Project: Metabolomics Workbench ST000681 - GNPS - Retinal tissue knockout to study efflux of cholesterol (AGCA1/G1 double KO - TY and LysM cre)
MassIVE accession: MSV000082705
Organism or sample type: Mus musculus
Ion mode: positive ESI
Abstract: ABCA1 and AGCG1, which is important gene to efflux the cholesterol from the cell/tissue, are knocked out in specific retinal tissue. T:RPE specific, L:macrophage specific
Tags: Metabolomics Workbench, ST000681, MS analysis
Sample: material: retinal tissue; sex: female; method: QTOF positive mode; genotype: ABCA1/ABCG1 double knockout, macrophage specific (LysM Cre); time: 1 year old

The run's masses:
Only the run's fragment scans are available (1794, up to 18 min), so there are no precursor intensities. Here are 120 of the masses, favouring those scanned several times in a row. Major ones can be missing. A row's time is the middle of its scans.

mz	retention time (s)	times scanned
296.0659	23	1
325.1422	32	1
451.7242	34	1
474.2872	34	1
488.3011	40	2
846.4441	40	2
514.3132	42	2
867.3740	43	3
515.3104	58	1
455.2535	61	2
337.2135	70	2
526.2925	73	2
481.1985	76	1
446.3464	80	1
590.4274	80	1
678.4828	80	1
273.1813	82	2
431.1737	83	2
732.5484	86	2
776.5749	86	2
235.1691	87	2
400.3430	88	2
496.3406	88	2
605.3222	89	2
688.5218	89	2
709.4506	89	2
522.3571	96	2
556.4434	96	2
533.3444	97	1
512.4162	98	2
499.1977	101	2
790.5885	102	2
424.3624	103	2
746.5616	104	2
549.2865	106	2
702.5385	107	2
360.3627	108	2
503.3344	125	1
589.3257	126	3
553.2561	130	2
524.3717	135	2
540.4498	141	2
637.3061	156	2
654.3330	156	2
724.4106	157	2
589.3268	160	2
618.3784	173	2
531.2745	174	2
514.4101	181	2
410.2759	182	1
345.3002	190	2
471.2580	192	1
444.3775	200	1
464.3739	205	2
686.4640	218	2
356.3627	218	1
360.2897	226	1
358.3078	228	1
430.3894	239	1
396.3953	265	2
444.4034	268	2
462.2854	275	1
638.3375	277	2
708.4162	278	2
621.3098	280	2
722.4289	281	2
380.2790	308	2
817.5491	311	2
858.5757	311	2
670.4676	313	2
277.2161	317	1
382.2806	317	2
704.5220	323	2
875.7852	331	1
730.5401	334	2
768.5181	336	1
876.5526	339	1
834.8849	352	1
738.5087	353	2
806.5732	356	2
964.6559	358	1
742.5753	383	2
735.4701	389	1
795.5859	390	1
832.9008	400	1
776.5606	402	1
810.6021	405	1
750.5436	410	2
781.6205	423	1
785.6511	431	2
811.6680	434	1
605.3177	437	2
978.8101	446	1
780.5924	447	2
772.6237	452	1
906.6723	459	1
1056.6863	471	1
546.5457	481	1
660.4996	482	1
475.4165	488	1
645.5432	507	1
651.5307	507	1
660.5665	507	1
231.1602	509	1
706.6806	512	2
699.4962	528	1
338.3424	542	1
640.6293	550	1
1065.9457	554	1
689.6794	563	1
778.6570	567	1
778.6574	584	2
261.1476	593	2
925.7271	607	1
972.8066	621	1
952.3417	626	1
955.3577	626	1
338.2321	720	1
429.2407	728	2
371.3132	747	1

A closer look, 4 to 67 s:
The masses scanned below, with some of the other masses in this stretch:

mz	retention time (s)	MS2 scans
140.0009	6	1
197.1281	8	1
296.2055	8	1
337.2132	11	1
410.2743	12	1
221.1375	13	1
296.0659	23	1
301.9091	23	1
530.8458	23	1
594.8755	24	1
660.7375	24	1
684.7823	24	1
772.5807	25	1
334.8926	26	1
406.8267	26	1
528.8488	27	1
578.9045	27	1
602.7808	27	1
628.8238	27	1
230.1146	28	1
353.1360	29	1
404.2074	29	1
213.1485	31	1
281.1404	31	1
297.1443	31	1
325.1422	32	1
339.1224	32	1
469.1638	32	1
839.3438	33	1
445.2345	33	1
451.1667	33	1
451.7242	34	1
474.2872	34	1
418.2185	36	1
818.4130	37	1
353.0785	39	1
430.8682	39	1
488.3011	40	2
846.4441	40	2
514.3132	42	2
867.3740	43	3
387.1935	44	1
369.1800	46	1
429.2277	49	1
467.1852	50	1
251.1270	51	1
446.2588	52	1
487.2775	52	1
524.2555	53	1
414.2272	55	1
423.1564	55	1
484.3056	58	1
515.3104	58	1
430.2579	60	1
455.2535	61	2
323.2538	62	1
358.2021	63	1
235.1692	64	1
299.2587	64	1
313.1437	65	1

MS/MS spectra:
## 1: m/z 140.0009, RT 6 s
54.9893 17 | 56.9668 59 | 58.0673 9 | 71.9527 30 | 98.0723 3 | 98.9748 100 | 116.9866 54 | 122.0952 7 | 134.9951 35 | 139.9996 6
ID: Reads as inorganic or metal-containing ion.

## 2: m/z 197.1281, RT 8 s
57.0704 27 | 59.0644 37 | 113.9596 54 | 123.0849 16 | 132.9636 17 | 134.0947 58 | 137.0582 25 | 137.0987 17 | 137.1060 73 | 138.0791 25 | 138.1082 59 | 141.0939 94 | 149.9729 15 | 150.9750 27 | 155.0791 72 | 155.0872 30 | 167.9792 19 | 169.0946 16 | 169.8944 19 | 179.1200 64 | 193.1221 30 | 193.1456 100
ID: Precursor loses C2H4O2 to 137.1060. Low-mass fragments fit 57.0704 C4H9+.

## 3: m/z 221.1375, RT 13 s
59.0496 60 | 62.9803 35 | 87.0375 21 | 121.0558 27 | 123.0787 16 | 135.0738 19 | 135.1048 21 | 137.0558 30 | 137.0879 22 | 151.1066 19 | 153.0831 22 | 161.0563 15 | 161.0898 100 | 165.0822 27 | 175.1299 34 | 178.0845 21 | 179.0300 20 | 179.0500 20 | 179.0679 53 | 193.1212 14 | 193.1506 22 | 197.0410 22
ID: Low-mass fragments fit 59.0496 C3H7O+.

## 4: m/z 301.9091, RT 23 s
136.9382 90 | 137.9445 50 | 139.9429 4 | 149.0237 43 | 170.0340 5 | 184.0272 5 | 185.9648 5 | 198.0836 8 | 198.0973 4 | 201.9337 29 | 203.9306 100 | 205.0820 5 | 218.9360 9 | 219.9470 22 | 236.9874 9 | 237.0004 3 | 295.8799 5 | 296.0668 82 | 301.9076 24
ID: Reads as inorganic or metal-containing ion.

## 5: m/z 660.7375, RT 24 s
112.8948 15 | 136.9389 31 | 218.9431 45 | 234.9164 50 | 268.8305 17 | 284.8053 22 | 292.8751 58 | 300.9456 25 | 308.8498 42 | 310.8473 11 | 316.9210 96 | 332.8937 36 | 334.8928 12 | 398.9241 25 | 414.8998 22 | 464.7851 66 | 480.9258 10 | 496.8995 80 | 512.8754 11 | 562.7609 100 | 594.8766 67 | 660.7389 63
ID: Reads as inorganic or metal-containing ion.

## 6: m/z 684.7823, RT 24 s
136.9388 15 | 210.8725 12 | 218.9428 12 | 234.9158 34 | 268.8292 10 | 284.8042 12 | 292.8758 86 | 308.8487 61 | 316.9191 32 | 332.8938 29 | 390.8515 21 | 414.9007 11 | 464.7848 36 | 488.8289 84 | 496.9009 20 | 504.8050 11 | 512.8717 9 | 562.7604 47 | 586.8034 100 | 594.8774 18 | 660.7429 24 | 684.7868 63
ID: Reads as inorganic or metal-containing ion.

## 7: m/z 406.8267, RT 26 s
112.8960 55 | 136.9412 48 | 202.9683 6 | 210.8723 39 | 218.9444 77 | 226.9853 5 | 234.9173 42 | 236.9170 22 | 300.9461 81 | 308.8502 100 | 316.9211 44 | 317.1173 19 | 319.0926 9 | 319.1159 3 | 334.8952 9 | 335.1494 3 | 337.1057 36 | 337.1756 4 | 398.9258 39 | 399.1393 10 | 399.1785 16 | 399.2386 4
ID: Reads as inorganic or metal-containing ion.

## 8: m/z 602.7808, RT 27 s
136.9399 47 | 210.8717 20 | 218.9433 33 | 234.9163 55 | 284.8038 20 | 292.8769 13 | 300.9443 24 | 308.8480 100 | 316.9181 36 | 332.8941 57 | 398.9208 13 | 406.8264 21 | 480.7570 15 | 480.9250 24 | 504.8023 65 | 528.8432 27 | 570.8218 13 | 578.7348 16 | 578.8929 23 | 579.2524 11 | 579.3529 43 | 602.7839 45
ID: Reads as inorganic or metal-containing ion.

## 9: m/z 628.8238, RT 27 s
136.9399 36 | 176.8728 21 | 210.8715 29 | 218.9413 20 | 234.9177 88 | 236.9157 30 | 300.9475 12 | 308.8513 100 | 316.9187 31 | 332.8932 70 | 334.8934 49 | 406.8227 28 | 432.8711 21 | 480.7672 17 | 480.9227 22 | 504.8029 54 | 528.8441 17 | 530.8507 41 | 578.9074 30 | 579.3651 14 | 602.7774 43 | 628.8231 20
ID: Reads as inorganic or metal-containing ion.

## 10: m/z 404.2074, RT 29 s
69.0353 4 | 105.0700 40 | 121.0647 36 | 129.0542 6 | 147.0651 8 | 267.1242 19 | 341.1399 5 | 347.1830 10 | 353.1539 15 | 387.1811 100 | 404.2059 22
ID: C22H30NO6+; most likely C22H26O6 as [M+NH4]+. No structure assigned.
Peak formulas, by exact mass: 105.0700 C8H9+; 121.0647 C8H9O+; 129.0542 C6H9O3+; 147.0651 C6H11O4+; 267.1242 C17H17NO2+•; 387.1811 C22H27O6+ (loss of NH3); 404.2059 precursor
Possible structures for C22H26O6 [M+NH4]+ (probability): Cc1ccc(C2OC3COC(c4ccc(C)cc4)OC3C(C(O)CO)O2)cc1: 0.47; Cc1cccc(C2OC3COC(c4cccc(C)c4)OC3C(C(O)CO)O2)c1: 0.06; Cc1ccccc1C1OC2COC(c3ccccc3C)OC2C(C(O)CO)O1: 0.05; Cc1ccc(C2OCC(C3OC(c4ccc(C)cc4)OC3C(O)CO)O2)cc1: 0.04; something else: 0.38

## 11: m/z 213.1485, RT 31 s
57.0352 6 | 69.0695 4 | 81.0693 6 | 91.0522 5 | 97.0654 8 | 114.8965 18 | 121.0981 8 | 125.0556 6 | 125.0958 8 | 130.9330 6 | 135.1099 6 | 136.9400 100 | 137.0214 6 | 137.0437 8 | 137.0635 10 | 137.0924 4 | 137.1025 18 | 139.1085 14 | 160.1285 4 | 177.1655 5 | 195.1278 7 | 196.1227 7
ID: Ion formula probably C12H21O3+. This ion alone may not settle the call. Much of the strong signal is not assigned to this ion.

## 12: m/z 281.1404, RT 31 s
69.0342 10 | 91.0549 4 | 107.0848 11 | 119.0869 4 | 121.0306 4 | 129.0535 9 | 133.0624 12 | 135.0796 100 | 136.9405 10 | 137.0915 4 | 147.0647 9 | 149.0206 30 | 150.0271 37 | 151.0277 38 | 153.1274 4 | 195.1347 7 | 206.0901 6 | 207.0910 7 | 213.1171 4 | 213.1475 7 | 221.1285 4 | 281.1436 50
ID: Low-mass fragments fit 107.0848 C8H11+, 69.0342 C4H5O+.

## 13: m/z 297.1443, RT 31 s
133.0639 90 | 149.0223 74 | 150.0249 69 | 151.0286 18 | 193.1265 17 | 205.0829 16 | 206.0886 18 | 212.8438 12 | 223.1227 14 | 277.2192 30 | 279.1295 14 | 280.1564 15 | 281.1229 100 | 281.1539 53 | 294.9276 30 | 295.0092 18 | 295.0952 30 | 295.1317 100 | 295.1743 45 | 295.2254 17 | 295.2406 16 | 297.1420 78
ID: Unassigned.

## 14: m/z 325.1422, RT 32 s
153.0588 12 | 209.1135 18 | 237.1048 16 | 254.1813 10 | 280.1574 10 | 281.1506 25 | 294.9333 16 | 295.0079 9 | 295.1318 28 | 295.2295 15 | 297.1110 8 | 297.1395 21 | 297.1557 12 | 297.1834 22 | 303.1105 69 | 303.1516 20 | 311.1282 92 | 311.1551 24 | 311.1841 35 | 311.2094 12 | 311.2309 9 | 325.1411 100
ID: Precursor loses CH2O to 295.1318, CO2 to 281.1506.

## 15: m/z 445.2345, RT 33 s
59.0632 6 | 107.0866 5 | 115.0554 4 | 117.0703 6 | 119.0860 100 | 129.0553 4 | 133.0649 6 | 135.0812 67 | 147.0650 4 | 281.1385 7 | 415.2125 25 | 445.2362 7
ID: Composition C24H33N2O6+; not identified further. This ion alone may not settle the call.
Peak formulas, by exact mass: 117.0703 C9H9+; 119.0860 C9H11+; 129.0553 C6H9O3+; 133.0649 C9H9O+; 135.0812 C9H11O+; 281.1385 C15H21O5+; 445.2362 precursor

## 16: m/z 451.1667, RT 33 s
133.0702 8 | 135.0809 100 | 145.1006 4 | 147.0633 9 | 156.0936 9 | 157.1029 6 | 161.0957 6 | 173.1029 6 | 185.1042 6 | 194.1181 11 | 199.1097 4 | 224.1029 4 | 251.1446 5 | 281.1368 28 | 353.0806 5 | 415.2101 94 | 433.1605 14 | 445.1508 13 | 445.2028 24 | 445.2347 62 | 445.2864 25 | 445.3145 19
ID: Low-mass fragments fit 173.1029 C6H13N4O2+, 135.0809 C9H11O+.

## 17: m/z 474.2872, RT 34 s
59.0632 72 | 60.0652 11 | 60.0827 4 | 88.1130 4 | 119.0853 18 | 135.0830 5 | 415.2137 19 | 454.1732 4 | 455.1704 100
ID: Precursor loses C3H9N to 415.2137. Low-mass fragments fit 119.0853 C9H11+.

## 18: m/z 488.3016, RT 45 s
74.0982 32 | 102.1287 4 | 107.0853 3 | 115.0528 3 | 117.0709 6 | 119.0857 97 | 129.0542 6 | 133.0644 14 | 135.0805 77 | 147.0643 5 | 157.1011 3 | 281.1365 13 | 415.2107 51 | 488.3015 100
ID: Low-mass fragments fit 135.0805 C9H11O+, 119.0857 C9H11+.

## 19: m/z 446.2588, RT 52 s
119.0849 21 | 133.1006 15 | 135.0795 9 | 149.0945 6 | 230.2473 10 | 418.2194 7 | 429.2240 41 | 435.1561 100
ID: Low-mass fragments fit 133.1006 C10H13+, 119.0849 C9H11+.

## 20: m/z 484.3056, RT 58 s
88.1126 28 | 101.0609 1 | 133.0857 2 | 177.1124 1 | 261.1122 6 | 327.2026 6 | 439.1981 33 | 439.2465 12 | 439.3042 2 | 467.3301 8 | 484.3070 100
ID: Precursor loses C2H7N to 439.2465. Low-mass fragments fit 133.0857 C6H13O3+, 88.1126 C5H14N+.

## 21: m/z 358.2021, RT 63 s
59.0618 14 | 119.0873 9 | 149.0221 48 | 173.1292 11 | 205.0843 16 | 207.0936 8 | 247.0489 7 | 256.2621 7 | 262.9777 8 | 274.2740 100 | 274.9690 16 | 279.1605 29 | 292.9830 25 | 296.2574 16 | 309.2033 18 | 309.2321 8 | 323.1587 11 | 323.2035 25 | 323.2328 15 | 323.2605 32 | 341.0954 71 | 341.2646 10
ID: Ion formula probably C21H28NO4+. Much of the strong signal is not assigned to this ion.

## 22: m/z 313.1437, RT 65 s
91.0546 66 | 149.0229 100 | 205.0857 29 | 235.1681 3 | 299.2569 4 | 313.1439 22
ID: Composition C19H21O4+; not identified further. Class: Benzene and substituted derivatives.
Peak formulas, by exact mass: 91.0546 C7H7+; 149.0229 C8H5O3+; 205.0857 C12H13O3+; 313.1439 precursor

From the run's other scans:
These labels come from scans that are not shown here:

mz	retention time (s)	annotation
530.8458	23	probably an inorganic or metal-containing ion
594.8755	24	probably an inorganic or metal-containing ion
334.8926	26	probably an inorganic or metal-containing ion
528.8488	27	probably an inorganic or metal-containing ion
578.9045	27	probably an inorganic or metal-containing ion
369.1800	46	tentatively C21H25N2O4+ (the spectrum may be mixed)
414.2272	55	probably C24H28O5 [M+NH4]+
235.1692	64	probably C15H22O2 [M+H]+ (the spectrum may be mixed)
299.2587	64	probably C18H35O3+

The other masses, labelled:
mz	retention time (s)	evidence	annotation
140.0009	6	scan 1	probably an inorganic or metal-containing ion
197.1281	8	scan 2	not assigned
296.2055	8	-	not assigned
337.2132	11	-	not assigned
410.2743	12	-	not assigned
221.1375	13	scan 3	not assigned
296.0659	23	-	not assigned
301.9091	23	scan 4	probably an inorganic or metal-containing ion
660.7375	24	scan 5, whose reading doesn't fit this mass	not assigned
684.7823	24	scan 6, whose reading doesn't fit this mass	not assigned
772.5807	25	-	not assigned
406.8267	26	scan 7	probably an inorganic or metal-containing ion
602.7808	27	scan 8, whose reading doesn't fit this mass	not assigned
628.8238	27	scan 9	probably an inorganic or metal-containing ion
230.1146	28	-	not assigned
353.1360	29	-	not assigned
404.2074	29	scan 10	probably C22H26O6 [M+NH4]+
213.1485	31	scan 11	tentatively C12H21O3+ (the spectrum may be mixed)
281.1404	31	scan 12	not assigned
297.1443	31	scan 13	not assigned
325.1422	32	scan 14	not assigned
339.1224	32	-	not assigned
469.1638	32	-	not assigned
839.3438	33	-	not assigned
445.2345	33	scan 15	probably C24H33N2O6+
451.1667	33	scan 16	not assigned
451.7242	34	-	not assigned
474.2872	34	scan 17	not assigned
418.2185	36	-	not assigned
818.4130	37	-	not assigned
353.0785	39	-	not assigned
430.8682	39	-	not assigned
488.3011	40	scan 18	not assigned
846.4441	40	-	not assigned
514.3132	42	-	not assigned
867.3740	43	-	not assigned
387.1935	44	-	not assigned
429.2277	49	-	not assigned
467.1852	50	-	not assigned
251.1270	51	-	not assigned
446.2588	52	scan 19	not assigned
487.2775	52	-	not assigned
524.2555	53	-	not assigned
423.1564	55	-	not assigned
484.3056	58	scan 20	not assigned
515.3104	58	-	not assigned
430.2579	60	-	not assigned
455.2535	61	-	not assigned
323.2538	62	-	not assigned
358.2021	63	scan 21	tentatively C21H28NO4+ (the spectrum may be mixed)
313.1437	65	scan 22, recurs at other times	C19H21O4+ (perhaps background, or a peak's tail)